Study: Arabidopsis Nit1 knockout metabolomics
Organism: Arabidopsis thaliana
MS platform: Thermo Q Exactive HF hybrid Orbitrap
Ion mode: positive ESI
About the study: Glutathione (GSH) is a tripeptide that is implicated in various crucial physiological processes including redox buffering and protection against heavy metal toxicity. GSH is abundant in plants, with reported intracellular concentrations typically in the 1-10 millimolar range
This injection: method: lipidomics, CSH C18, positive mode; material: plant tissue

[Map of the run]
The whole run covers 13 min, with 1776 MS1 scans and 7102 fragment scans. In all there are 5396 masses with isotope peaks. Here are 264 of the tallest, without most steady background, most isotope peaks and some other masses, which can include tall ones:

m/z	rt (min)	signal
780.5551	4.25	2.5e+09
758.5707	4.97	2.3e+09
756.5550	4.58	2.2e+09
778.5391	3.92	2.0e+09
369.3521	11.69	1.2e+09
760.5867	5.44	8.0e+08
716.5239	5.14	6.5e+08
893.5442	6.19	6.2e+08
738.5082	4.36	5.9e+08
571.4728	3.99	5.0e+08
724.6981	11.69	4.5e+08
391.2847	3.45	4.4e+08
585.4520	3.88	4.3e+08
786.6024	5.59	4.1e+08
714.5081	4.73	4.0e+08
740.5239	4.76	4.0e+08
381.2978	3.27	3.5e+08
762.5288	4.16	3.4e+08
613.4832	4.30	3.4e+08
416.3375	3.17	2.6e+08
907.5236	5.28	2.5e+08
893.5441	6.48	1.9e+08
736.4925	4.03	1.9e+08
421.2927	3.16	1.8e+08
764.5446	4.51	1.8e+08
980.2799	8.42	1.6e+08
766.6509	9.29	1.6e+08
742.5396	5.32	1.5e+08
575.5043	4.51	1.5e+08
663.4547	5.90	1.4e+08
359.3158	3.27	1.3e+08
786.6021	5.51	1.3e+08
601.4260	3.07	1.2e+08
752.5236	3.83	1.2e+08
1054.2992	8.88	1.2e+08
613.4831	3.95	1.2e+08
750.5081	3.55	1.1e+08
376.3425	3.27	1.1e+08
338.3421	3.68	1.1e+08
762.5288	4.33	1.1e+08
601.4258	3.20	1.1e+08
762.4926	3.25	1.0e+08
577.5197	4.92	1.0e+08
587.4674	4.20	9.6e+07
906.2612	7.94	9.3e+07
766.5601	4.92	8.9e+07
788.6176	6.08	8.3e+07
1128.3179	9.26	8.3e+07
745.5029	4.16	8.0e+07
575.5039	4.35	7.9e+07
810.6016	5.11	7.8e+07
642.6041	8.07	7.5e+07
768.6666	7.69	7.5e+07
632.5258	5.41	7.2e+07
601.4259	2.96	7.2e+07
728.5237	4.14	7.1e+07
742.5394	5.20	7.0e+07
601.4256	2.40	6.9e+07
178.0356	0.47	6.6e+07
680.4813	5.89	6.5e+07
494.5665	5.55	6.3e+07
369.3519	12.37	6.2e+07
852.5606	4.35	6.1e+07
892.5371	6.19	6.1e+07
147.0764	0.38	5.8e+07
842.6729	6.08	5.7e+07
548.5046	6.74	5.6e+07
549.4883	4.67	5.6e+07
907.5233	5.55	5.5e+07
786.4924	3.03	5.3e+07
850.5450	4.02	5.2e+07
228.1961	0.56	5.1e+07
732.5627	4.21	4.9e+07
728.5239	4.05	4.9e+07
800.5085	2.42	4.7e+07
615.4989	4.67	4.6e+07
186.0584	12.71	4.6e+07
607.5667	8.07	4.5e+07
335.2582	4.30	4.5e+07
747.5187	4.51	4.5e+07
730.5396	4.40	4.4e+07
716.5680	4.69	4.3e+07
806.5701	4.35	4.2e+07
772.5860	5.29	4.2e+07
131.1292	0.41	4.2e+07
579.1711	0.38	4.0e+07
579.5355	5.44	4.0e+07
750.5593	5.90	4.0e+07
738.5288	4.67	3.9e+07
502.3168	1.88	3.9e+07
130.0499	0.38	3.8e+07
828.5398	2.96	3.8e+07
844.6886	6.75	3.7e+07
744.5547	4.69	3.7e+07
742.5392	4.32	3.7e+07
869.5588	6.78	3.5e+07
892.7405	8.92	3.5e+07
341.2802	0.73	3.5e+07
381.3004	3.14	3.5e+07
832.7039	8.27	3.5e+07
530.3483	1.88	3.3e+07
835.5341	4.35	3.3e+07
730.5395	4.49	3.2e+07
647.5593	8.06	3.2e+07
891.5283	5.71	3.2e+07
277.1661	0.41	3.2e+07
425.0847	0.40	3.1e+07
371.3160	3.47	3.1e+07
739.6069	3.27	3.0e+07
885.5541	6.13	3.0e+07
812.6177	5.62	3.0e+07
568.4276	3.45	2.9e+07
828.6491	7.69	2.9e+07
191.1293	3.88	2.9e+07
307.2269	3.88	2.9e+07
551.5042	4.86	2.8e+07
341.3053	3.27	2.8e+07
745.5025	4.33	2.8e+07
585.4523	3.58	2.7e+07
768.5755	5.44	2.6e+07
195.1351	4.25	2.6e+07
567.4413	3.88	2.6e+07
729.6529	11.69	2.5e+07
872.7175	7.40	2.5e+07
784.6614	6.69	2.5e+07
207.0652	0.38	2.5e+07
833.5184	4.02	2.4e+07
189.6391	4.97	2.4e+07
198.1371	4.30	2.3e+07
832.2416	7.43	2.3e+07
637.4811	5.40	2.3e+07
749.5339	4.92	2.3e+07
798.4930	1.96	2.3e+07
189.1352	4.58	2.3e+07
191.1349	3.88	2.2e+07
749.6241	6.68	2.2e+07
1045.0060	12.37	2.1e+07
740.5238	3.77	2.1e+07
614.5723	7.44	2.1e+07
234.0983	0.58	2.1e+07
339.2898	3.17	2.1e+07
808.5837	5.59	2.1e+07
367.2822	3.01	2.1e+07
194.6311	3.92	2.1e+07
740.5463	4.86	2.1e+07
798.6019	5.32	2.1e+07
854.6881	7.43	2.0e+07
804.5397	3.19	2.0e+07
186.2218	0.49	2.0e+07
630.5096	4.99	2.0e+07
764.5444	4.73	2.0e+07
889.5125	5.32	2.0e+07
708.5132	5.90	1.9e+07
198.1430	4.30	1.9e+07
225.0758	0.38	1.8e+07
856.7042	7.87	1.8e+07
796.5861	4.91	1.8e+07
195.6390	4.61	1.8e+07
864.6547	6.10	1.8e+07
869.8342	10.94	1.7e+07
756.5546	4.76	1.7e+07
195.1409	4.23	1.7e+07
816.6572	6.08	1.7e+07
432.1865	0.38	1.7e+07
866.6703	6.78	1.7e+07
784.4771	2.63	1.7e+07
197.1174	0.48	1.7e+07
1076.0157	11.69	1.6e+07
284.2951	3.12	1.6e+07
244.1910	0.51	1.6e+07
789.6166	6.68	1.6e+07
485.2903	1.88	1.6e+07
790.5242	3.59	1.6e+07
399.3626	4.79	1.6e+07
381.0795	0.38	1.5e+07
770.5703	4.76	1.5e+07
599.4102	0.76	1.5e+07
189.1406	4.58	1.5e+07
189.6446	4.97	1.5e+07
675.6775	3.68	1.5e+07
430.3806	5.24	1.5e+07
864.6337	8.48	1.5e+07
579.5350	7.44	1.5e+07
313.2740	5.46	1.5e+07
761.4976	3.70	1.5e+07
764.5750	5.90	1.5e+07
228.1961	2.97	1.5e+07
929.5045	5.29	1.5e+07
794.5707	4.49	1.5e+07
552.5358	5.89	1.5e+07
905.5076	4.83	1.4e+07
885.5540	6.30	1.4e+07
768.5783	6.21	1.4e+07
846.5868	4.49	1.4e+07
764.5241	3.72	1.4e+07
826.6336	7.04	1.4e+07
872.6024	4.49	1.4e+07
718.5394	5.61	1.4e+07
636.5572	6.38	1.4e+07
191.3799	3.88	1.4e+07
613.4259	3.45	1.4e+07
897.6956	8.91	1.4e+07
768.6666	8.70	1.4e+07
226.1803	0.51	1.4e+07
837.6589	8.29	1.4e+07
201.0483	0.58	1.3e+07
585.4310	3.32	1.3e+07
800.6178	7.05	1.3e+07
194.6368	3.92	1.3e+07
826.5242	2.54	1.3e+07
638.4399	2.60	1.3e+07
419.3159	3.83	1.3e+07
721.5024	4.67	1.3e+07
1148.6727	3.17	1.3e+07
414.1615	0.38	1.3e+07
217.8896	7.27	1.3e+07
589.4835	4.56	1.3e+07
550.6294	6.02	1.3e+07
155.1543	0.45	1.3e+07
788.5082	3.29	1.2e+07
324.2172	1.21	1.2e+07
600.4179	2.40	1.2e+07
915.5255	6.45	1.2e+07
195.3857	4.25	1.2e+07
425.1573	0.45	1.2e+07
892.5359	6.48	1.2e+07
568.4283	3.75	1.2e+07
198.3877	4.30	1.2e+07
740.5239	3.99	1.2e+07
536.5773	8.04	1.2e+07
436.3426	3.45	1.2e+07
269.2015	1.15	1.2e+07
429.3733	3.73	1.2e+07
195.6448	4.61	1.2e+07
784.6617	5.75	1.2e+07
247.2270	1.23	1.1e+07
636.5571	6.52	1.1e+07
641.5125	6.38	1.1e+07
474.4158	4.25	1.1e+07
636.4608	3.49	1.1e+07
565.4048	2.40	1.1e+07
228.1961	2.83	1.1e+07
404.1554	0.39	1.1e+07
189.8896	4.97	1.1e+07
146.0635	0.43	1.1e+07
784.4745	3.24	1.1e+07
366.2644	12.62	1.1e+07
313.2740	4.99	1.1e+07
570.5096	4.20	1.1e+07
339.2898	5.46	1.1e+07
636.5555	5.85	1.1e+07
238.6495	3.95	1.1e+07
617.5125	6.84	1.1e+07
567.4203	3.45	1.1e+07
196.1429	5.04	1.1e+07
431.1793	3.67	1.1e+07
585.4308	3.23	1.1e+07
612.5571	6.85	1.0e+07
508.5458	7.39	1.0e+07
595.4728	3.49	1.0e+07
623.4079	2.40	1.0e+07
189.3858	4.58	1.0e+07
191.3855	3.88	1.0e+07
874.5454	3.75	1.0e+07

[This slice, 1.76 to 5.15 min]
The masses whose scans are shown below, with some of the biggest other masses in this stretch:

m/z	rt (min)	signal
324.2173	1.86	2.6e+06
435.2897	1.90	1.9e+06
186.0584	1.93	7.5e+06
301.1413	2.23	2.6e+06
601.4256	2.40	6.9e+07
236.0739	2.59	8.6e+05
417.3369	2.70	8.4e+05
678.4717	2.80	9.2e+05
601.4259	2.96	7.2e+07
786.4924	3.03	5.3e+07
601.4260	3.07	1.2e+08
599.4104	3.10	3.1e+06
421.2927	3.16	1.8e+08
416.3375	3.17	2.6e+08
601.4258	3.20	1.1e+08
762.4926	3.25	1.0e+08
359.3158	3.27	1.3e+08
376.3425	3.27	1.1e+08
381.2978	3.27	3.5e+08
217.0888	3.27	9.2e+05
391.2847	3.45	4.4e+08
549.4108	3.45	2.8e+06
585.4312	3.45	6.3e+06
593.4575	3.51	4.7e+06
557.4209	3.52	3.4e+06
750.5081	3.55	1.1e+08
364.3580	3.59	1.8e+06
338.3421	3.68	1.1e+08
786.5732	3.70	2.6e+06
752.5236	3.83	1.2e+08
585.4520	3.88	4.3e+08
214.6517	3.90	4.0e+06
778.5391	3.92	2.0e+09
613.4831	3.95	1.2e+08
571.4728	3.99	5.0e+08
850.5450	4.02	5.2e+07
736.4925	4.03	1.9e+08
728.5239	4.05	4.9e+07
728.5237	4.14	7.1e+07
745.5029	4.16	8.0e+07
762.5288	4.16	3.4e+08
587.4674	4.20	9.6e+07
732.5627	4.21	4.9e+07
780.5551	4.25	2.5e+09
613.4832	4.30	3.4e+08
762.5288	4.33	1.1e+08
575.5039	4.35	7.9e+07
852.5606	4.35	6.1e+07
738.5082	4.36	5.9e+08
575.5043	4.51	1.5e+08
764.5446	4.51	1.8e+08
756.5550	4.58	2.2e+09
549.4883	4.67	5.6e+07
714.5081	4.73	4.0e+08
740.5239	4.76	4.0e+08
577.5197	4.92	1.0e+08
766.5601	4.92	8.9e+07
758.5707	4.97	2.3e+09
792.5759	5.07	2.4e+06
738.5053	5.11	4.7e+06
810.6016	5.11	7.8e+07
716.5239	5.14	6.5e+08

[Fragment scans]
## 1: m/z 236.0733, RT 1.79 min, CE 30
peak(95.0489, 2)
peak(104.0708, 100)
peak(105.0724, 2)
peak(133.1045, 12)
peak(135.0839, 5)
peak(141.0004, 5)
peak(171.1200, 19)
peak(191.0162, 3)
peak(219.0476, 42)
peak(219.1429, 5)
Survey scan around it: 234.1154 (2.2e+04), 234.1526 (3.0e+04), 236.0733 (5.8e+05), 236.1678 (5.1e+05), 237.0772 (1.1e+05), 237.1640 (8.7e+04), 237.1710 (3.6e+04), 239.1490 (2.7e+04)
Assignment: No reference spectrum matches. Formula: undetermined. Neutral losses: NH3 to 219.0476. By mass alone: 104.0708 C4H10NO2+.

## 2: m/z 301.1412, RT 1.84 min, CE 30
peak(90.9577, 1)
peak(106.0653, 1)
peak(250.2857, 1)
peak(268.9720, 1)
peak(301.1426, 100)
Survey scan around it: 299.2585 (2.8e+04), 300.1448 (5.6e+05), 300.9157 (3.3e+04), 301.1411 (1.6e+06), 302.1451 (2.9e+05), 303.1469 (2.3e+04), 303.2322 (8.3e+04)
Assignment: Composition C16H22NaO4+; not identified further. A better scan would help confirm this.

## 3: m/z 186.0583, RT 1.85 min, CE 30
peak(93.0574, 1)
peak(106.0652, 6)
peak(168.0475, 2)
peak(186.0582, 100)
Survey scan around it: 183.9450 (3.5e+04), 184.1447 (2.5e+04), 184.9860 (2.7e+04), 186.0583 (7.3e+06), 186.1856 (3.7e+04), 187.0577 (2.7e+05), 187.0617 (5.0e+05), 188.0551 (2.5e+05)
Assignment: Tentative composition C8H12NO2S+. The call may need more than this one scan.
Fragment ions:
  m/z 93.0574 C6H7N+•
  m/z 106.0652 C7H8N+ (CH4O2S lost)
  m/z 168.0475 C8H10NOS+ (H2O lost)
  m/z 186.0582 C8H12NO2S+ precursor

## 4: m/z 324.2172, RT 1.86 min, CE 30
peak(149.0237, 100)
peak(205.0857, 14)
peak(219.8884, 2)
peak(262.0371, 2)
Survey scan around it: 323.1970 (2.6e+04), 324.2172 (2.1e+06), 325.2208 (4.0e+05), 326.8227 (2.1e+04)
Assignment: Tentatively 2-O-(3-methylbutyl) 1-O-pentyl benzene-1,2-dicarboxylate, CCCCCOC(=O)c1ccccc1C(=O)OCCC(C)C or a related isomer (C18H26O4, [M+NH4]+). Class: Benzene and substituted derivatives.
Fragment ions:
  m/z 149.0237 C8H5O3+

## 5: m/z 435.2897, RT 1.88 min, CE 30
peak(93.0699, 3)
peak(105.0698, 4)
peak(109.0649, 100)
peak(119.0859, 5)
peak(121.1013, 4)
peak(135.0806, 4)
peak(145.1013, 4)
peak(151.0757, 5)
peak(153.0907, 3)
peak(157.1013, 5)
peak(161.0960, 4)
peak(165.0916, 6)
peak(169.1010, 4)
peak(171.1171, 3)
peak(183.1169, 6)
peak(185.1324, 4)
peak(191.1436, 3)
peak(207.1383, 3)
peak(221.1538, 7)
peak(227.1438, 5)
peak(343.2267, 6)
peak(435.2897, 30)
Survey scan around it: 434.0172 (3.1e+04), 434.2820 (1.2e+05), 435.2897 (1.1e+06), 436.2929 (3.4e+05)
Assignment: Composition C29H39O3+; not identified further.
Fragment ions:
  m/z 109.0649 C7H9O+
  m/z 119.0859 C9H11+
  m/z 121.1013 C9H13+
  m/z 135.0806 C9H11O+
  m/z 151.0757 C9H11O2+
  m/z 157.1013 C12H13+
  m/z 165.0916 C10H13O2+
  m/z 169.1010 C13H13+
  m/z 183.1169 C14H15+
  m/z 221.1538 C14H21O2+
  m/z 227.1438 C16H19O+
  m/z 343.2267 C22H31O3+ (C7H8 lost)
  m/z 435.2897 C29H39O3+ precursor

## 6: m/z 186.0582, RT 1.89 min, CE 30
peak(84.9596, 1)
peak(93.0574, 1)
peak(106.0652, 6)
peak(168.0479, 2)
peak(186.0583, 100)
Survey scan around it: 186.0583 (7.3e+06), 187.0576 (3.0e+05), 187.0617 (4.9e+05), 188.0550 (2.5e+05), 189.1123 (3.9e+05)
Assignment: Tentative composition C8H12NO2S+. The call may need more than this one scan.
Fragment ions:
  m/z 93.0574 C6H7N+•
  m/z 106.0652 C7H8N+ (CH4O2S lost)
  m/z 168.0479 C8H10NOS+ (H2O lost)
  m/z 186.0583 C8H12NO2S+ precursor

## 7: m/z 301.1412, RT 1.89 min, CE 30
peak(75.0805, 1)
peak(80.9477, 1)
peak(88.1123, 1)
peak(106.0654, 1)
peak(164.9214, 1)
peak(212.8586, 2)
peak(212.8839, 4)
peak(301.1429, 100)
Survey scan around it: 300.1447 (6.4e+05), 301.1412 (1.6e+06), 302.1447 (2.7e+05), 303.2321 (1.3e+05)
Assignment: Composition C16H22NaO4+; not identified further. A better scan would help confirm this.

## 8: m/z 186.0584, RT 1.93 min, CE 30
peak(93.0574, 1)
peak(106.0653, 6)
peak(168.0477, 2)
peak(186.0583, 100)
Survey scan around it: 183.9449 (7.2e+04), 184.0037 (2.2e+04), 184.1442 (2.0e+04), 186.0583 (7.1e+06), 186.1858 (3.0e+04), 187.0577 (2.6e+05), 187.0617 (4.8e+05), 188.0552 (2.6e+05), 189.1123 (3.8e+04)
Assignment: Tentative composition C8H12NO2S+. The call may need more than this one scan.
Fragment ions:
  m/z 93.0574 C6H7N+•
  m/z 106.0653 C7H8N+ (CH4O2S lost)
  m/z 168.0477 C8H10NOS+ (H2O lost)
  m/z 186.0583 C8H12NO2S+ precursor

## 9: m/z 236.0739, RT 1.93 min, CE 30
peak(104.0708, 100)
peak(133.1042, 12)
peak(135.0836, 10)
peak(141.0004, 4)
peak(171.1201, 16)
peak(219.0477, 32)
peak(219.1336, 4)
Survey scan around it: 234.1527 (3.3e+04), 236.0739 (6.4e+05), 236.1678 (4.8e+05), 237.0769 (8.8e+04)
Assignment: Tentative composition C12H14NO2S+. This ion alone may not settle the call.
Fragment ions:
  m/z 141.0004 C6H5O2S+ (C6H9N lost)
  m/z 219.0477 C12H11O2S+ (NH3 lost)

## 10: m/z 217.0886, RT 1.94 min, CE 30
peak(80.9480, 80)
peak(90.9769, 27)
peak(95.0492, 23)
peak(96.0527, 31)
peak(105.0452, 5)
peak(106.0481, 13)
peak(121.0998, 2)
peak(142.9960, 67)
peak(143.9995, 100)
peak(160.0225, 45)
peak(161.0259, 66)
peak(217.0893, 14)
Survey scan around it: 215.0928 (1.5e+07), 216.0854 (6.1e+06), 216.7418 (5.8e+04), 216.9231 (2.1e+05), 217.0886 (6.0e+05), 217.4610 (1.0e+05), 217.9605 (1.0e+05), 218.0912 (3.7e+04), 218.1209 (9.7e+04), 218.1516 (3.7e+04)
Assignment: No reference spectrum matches. Formula: undetermined. Neutral losses: C4H8 to 161.0259. By mass alone: 95.0492 C6H7O+.

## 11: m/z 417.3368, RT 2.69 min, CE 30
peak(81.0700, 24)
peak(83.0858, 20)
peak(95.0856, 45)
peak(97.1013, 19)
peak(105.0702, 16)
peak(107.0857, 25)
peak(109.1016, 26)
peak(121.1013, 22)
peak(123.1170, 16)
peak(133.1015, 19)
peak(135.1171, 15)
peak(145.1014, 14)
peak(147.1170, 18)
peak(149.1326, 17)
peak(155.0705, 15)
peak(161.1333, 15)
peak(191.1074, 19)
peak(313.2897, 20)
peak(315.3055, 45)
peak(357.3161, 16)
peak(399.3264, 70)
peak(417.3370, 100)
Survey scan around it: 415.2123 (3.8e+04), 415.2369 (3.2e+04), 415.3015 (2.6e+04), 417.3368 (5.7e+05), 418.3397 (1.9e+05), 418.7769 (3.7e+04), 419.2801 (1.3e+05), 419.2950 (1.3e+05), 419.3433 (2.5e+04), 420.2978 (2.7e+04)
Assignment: Composition C27H45O3+; not identified further.
Fragment ions:
  m/z 81.0700 C6H9+
  m/z 83.0858 C6H11+
  m/z 95.0856 C7H11+
  m/z 97.1013 C7H13+
  m/z 105.0702 C8H9+
  m/z 107.0857 C8H11+
  m/z 109.1016 C8H13+
  m/z 121.1013 C9H13+
  m/z 123.1170 C9H15+
  m/z 133.1015 C10H13+
  m/z 135.1171 C10H15+
  m/z 145.1014 C11H13+
  m/z 147.1170 C11H15+
  m/z 149.1326 C11H17+
  m/z 155.0705 C8H11O3+
  m/z 161.1333 C12H17+
  m/z 191.1074 C12H15O2+
  m/z 313.2897 C23H37+
  m/z 315.3055 C23H39+
  m/z 357.3161 C25H41O+ (C2H4O2 lost)
  m/z 399.3264 C27H43O2+ (H2O lost)
  m/z 417.3370 C27H45O3+ precursor

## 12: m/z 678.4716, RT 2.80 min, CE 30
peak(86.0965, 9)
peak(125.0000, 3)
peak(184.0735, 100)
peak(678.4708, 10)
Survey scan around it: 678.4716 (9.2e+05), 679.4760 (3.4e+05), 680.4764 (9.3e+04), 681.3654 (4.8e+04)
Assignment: Composition C35H69NO9P+; not identified further. Class: Glycerophospholipids.
Fragment ions:
  m/z 86.0965 C5H12N+
  m/z 184.0735 C5H15NO4P+
  m/z 678.4708 C35H69NO9P+ precursor

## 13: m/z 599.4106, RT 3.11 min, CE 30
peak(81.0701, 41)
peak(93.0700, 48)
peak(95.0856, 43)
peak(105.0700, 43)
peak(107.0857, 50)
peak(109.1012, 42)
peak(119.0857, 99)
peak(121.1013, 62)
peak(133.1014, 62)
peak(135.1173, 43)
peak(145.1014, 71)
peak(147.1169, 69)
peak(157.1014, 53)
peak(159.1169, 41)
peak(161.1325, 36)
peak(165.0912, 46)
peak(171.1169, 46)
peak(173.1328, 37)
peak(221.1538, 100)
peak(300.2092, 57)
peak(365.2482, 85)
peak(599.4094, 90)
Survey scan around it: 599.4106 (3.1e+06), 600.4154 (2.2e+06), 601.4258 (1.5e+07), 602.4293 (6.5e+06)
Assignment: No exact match. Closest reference: Antheraxanthin, CC(C=CC=C(C)C=CC1=C(C)CC(O)CC1(C)C)=CC=CC=C(C)C=CC=C(C)C=CC12OC1(C)CC(O)CC2(C)C ([M+H]+ 585.4302), shifted by +13.9793 (+O -H2). Ion C40H55O4+, neutral C40H54O4. The scaffold is a hypothesis.
Fragment ions:
  m/z 93.0700 C7H9+
  m/z 95.0856 C7H11+
  m/z 105.0700 C8H9+
  m/z 107.0857 C8H11+
  m/z 109.1012 C8H13+
  m/z 119.0857 C9H11+
  m/z 121.1013 C9H13+
  m/z 133.1014 C10H13+
  m/z 135.1173 C10H15+
  m/z 145.1014 C11H13+
  m/z 147.1169 C11H15+
  m/z 157.1014 C12H13+
  m/z 159.1169 C12H15+
  m/z 161.1325 C12H17+
  m/z 165.0912 C10H13O2+
  m/z 171.1169 C13H15+
  m/z 173.1328 C13H17+
  m/z 221.1538 C14H21O2+
  m/z 599.4094 C40H55O4+ precursor

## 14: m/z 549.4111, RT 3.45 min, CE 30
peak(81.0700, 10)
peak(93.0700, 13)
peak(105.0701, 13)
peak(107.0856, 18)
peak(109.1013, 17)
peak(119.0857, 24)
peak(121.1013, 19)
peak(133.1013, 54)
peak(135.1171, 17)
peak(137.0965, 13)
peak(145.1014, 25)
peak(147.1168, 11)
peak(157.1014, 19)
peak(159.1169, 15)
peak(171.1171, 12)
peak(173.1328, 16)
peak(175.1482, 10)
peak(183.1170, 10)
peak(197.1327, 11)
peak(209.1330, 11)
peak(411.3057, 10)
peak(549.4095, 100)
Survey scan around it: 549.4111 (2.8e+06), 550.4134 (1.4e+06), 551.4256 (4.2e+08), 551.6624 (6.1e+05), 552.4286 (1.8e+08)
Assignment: Tentative composition C40H53O+.
Fragment ions:
  m/z 81.0700 C6H9+
  m/z 93.0700 C7H9+
  m/z 105.0701 C8H9+
  m/z 107.0856 C8H11+
  m/z 109.1013 C8H13+
  m/z 119.0857 C9H11+
  m/z 121.1013 C9H13+
  m/z 133.1013 C10H13+
  m/z 135.1171 C10H15+
  m/z 137.0965 C9H13O+
  m/z 145.1014 C11H13+
  m/z 147.1168 C11H15+
  m/z 157.1014 C12H13+
  m/z 159.1169 C12H15+
  m/z 171.1171 C13H15+
  m/z 173.1328 C13H17+
  m/z 175.1482 C13H19+
  m/z 183.1170 C14H15+
  m/z 197.1327 C15H17+
  m/z 209.1330 C16H17+
  m/z 411.3057 C31H39+
  m/z 549.4095 C40H53O+ precursor

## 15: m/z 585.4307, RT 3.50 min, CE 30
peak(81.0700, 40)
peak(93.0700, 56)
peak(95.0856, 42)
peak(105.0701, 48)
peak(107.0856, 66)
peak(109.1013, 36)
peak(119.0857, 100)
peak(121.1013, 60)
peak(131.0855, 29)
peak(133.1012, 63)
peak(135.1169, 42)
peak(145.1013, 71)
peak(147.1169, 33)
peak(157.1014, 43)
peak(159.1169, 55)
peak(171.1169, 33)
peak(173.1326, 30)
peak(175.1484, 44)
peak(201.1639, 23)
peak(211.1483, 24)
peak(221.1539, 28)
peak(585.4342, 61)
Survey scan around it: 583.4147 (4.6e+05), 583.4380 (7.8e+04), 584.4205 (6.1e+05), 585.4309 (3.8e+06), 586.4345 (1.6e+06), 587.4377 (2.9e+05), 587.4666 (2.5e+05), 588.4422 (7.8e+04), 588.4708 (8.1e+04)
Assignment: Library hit: Antheraxanthin; C40H56O3; [M+H]+; C1(C=CC(C)=CC=CC(C)=CC=CC=C(C)C=CC=C(C)C=CC23OC2(C)CC(O)CC3(C)C)=C(C)CC(O)CC1(C)C. (Lipids and lipid-like molecules / Prenol lipids).
Fragment ions:
  m/z 93.0700 C7H9+
  m/z 95.0856 C7H11+
  m/z 105.0701 C8H9+
  m/z 107.0856 C8H11+
  m/z 109.1013 C8H13+
  m/z 119.0857 C9H11+
  m/z 121.1013 C9H13+
  m/z 131.0855 C10H11+
  m/z 133.1012 C10H13+
  m/z 135.1169 C10H15+
  m/z 145.1013 C11H13+
  m/z 147.1169 C11H15+
  m/z 157.1014 C12H13+
  m/z 159.1169 C12H15+
  m/z 171.1169 C13H15+
  m/z 173.1326 C13H17+
  m/z 175.1484 C13H19+
  m/z 201.1639 C15H21+
  m/z 211.1483 C16H19+
  m/z 221.1539 C14H21O2+
  m/z 585.4342 C40H57O3+ precursor

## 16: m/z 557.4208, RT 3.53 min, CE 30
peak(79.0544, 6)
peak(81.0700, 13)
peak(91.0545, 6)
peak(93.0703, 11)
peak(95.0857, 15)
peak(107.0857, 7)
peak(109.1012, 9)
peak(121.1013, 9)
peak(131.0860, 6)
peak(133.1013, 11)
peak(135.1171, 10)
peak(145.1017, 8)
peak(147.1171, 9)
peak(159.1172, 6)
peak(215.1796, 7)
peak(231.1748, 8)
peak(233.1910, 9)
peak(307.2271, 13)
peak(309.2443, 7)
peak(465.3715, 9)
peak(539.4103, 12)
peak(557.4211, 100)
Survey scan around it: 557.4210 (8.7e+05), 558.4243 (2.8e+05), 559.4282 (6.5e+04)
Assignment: Composition C35H57O5+; not identified further.
Fragment ions:
  m/z 79.0544 C6H7+
  m/z 81.0700 C6H9+
  m/z 91.0545 C7H7+
  m/z 93.0703 C7H9+
  m/z 95.0857 C7H11+
  m/z 107.0857 C8H11+
  m/z 109.1012 C8H13+
  m/z 121.1013 C9H13+
  m/z 131.0860 C10H11+
  m/z 133.1013 C10H13+
  m/z 135.1171 C10H15+
  m/z 145.1017 C11H13+
  m/z 147.1171 C11H15+
  m/z 159.1172 C12H15+
  m/z 215.1796 C16H23+
  m/z 231.1748 C16H23O+
  m/z 233.1910 C16H25O+
  m/z 307.2271 C19H31O3+
  m/z 539.4103 C35H55O4+ (H2O lost)
  m/z 557.4211 C35H57O5+ precursor

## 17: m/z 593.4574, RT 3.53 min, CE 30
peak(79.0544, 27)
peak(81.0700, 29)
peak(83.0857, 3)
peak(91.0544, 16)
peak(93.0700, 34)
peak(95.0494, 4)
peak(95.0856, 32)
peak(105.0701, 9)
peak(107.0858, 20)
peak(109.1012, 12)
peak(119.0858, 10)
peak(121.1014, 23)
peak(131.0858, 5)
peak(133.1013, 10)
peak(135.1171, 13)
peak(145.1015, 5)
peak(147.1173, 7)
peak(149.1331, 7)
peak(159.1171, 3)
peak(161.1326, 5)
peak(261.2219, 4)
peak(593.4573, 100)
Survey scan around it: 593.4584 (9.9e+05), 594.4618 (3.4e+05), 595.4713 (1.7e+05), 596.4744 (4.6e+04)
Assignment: Composition C39H61O4+; not identified further.
Fragment ions:
  m/z 79.0544 C6H7+
  m/z 81.0700 C6H9+
  m/z 83.0857 C6H11+
  m/z 91.0544 C7H7+
  m/z 93.0700 C7H9+
  m/z 95.0494 C6H7O+
  m/z 95.0856 C7H11+
  m/z 105.0701 C8H9+
  m/z 107.0858 C8H11+
  m/z 109.1012 C8H13+
  m/z 119.0858 C9H11+
  m/z 121.1014 C9H13+
  m/z 131.0858 C10H11+
  m/z 133.1013 C10H13+
  m/z 135.1171 C10H15+
  m/z 145.1015 C11H13+
  m/z 147.1173 C11H15+
  m/z 149.1331 C11H17+
  m/z 159.1171 C12H15+
  m/z 161.1326 C12H17+
  m/z 261.2219 C18H29O+
  m/z 593.4573 C39H61O4+ precursor

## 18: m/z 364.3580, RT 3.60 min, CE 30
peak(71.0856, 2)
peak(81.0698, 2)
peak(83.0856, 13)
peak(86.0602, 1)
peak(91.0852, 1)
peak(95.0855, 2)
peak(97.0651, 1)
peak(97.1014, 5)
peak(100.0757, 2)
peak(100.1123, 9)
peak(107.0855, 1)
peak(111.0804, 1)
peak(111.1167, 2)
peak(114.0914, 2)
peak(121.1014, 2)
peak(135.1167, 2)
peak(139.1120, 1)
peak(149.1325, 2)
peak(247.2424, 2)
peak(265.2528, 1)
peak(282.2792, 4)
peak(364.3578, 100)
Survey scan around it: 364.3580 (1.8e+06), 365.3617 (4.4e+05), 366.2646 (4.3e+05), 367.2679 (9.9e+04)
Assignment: C24H46NO+; most likely C24H45NO as [M+H]+. No structure assigned.
Fragment ions:
  m/z 71.0856 C5H11+
  m/z 81.0698 C6H9+
  m/z 83.0856 C6H11+
  m/z 86.0602 C4H8NO+
  m/z 95.0855 C7H11+
  m/z 97.0651 C6H9O+
  m/z 97.1014 C7H13+
  m/z 100.0757 C5H10NO+
  m/z 100.1123 C6H14N+
  m/z 107.0855 C8H11+
  m/z 111.0804 C7H11O+
  m/z 111.1167 C8H15+
  m/z 114.0914 C6H12NO+
  m/z 121.1014 C9H13+
  m/z 135.1167 C10H15+
  m/z 139.1120 C9H15O+
  m/z 149.1325 C11H17+
  m/z 247.2424 C18H31+
  m/z 265.2528 C18H33O+ (C6H13N lost)
  m/z 282.2792 C18H36NO+ (C6H10 lost)
  m/z 364.3578 C24H46NO+ precursor

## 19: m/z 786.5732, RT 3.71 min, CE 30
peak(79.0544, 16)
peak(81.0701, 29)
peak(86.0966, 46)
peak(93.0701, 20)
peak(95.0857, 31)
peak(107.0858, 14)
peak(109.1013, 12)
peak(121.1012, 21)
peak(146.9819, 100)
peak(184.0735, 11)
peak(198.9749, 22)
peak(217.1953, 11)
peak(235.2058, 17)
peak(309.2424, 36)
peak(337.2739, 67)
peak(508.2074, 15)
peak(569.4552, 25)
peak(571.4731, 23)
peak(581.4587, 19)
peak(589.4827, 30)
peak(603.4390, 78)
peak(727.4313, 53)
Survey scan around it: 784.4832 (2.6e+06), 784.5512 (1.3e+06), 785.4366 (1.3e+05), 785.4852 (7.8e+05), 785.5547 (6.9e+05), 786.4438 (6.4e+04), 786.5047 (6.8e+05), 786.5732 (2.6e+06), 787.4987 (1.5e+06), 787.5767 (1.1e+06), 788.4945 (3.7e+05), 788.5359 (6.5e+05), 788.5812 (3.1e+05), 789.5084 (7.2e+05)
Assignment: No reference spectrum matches. Formula: undetermined. By mass alone: 121.1012 C9H13+, 109.1013 C8H13+, 107.0858 C8H11+, 95.0857 C7H11+, 93.0701 C7H9+, 86.0966 C5H12N+, 81.0701 C6H9+, 79.0544 C6H7+.

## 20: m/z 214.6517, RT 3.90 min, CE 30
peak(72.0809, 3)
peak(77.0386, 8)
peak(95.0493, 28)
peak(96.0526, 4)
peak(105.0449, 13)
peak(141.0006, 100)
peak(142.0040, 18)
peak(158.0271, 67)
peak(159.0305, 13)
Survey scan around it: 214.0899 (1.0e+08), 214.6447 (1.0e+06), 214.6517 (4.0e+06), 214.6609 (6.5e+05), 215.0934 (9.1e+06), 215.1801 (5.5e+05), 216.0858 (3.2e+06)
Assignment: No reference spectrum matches. Formula: undetermined. The spectrum may be mixed.

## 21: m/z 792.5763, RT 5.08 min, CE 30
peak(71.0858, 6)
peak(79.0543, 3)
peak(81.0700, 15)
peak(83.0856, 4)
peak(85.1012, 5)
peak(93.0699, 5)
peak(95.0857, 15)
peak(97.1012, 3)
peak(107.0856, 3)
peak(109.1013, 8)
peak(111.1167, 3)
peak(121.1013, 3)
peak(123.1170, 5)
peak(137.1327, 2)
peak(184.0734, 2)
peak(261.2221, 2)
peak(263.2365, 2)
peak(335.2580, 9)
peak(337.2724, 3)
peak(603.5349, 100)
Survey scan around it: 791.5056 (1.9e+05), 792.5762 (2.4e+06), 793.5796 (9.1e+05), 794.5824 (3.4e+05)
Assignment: PG 36:2, C42H79O10P, [M+NH4]+; phosphatidylglycerol (or its isomer BMP) by its class-specific fragments. Sum composition; the individual chains are not resolved.
Fragment ions:
  m/z 71.0858 C5H11+
  m/z 81.0700 C6H9+
  m/z 83.0856 C6H11+
  m/z 85.1012 C6H13+
  m/z 93.0699 C7H9+
  m/z 95.0857 C7H11+
  m/z 109.1013 C8H13+
  m/z 123.1170 C9H15+
  m/z 335.2580 C21H35O3+
  m/z 603.5349 C39H71O4+

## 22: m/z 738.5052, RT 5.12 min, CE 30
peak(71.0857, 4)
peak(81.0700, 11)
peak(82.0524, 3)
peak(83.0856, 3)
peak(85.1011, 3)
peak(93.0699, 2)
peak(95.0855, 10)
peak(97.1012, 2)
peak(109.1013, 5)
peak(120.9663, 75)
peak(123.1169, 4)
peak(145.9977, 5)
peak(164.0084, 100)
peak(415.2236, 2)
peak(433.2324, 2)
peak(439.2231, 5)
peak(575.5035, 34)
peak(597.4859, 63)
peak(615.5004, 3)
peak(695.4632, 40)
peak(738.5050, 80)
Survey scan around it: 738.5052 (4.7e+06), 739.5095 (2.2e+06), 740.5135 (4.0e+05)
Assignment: C39H74NNaO8P+; most likely C39H74NO8P as [M+Na]+. No structure assigned. Class: Glycerophospholipids.
Fragment ions:
  m/z 71.0857 C5H11+
  m/z 81.0700 C6H9+
  m/z 95.0855 C7H11+
  m/z 109.1013 C8H13+
  m/z 145.9977 C2H6NNaO3P+
  m/z 164.0084 C2H8NNaO4P+
  m/z 439.2231 C21H37NaO6P+
  m/z 597.4859 C37H66NaO4+
  m/z 695.4632 C37H69NaO8P+ (C2H5N lost)
  m/z 738.5050 C39H74NNaO8P+ precursor

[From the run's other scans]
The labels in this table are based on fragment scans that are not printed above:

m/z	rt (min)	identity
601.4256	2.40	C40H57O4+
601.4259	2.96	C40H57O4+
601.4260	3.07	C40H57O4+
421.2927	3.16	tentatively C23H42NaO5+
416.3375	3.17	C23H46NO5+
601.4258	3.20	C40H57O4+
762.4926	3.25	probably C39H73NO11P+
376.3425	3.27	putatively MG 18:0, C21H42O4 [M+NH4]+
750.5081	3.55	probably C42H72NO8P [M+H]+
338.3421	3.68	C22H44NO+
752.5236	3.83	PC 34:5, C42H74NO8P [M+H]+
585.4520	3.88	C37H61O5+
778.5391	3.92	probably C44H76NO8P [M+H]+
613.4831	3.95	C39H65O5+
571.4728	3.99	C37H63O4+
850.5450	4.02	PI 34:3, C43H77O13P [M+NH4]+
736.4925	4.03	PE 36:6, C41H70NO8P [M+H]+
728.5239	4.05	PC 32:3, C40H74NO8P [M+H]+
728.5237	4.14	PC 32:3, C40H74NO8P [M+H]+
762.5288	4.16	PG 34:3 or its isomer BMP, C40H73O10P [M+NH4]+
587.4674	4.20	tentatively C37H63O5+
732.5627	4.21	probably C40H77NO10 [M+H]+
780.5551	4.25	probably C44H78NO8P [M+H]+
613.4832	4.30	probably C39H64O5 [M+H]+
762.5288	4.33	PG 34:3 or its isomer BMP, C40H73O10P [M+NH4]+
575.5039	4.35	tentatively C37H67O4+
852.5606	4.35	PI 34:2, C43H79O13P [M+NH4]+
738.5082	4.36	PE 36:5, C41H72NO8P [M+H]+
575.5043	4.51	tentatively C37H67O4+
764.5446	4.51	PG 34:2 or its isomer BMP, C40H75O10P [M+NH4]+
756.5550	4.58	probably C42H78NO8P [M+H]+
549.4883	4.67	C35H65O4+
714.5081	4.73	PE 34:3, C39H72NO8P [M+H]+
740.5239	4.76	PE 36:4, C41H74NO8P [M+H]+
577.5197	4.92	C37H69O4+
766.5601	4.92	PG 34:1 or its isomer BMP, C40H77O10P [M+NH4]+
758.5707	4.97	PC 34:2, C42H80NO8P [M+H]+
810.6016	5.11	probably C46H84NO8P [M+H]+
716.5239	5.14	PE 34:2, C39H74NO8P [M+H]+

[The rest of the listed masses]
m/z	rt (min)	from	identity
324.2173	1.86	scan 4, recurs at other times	tentatively 2-O-(3-methylbutyl) 1-O-pentyl benzene-1,2-dicarboxylate or an isomer, C18H26O4 [M+NH4]+, usually a lab contaminant (perhaps background, or a peak's tail)
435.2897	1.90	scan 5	C29H39O3+
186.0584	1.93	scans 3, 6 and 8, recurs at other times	tentatively C8H12NO2S+ (perhaps background, or a peak's tail)
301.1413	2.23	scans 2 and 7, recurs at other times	probably C16H22NaO4+ (perhaps background, or a peak's tail)
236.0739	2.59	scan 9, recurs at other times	tentatively C12H14NO2S+ (perhaps background, or a peak's tail)
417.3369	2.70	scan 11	C27H45O3+
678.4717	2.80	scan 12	C35H69NO9P+
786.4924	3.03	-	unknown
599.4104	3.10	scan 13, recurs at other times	probably C40H54O4 [M+H]+ (perhaps background, or a peak's tail)
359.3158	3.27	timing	probably [M+H]+ of the molecule that gives 376.3425 (putatively MG 18:0)
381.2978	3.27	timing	probably [M+Na]+ of the molecule that gives 376.3425 (putatively MG 18:0)
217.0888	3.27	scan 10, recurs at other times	unknown (perhaps background, or a peak's tail)
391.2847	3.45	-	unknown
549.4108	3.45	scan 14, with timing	probably [M+H-2H2O]+ of the molecule that gives 585.4312 (putatively Antheraxanthin)
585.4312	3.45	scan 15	putatively Antheraxanthin, C40H56O3 [M+H]+
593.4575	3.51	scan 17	C39H61O4+
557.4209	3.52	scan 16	C35H57O5+
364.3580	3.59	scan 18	probably C24H45NO [M+H]+
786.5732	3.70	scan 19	unknown
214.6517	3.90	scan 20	unknown
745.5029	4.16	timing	probably [M+H]+ of the molecule that gives 762.5288 (PG 34:3 or its isomer BMP)
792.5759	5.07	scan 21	PG 36:2 or its isomer BMP, C42H79O10P [M+NH4]+
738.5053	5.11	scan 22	probably C39H74NO8P [M+Na]+

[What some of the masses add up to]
- At 3.27 min, 3 masses probably come from one molecule, putatively MG 18:0 (C21H42O4): 376.3425 [M+NH4]+, 359.3158 [M+H]+ and 381.2978 [M+Na]+.
- At 3.45 min, 2 masses probably come from one molecule, putatively Antheraxanthin (C40H56O3): 585.4312 [M+H]+ and 549.4108 [M+H-2H2O]+.
- At 4.16 min, 2 masses probably come from one molecule, PG 34:3 or its isomer BMP (C40H73O10P): 762.5288 [M+NH4]+ and 745.5029 [M+H]+.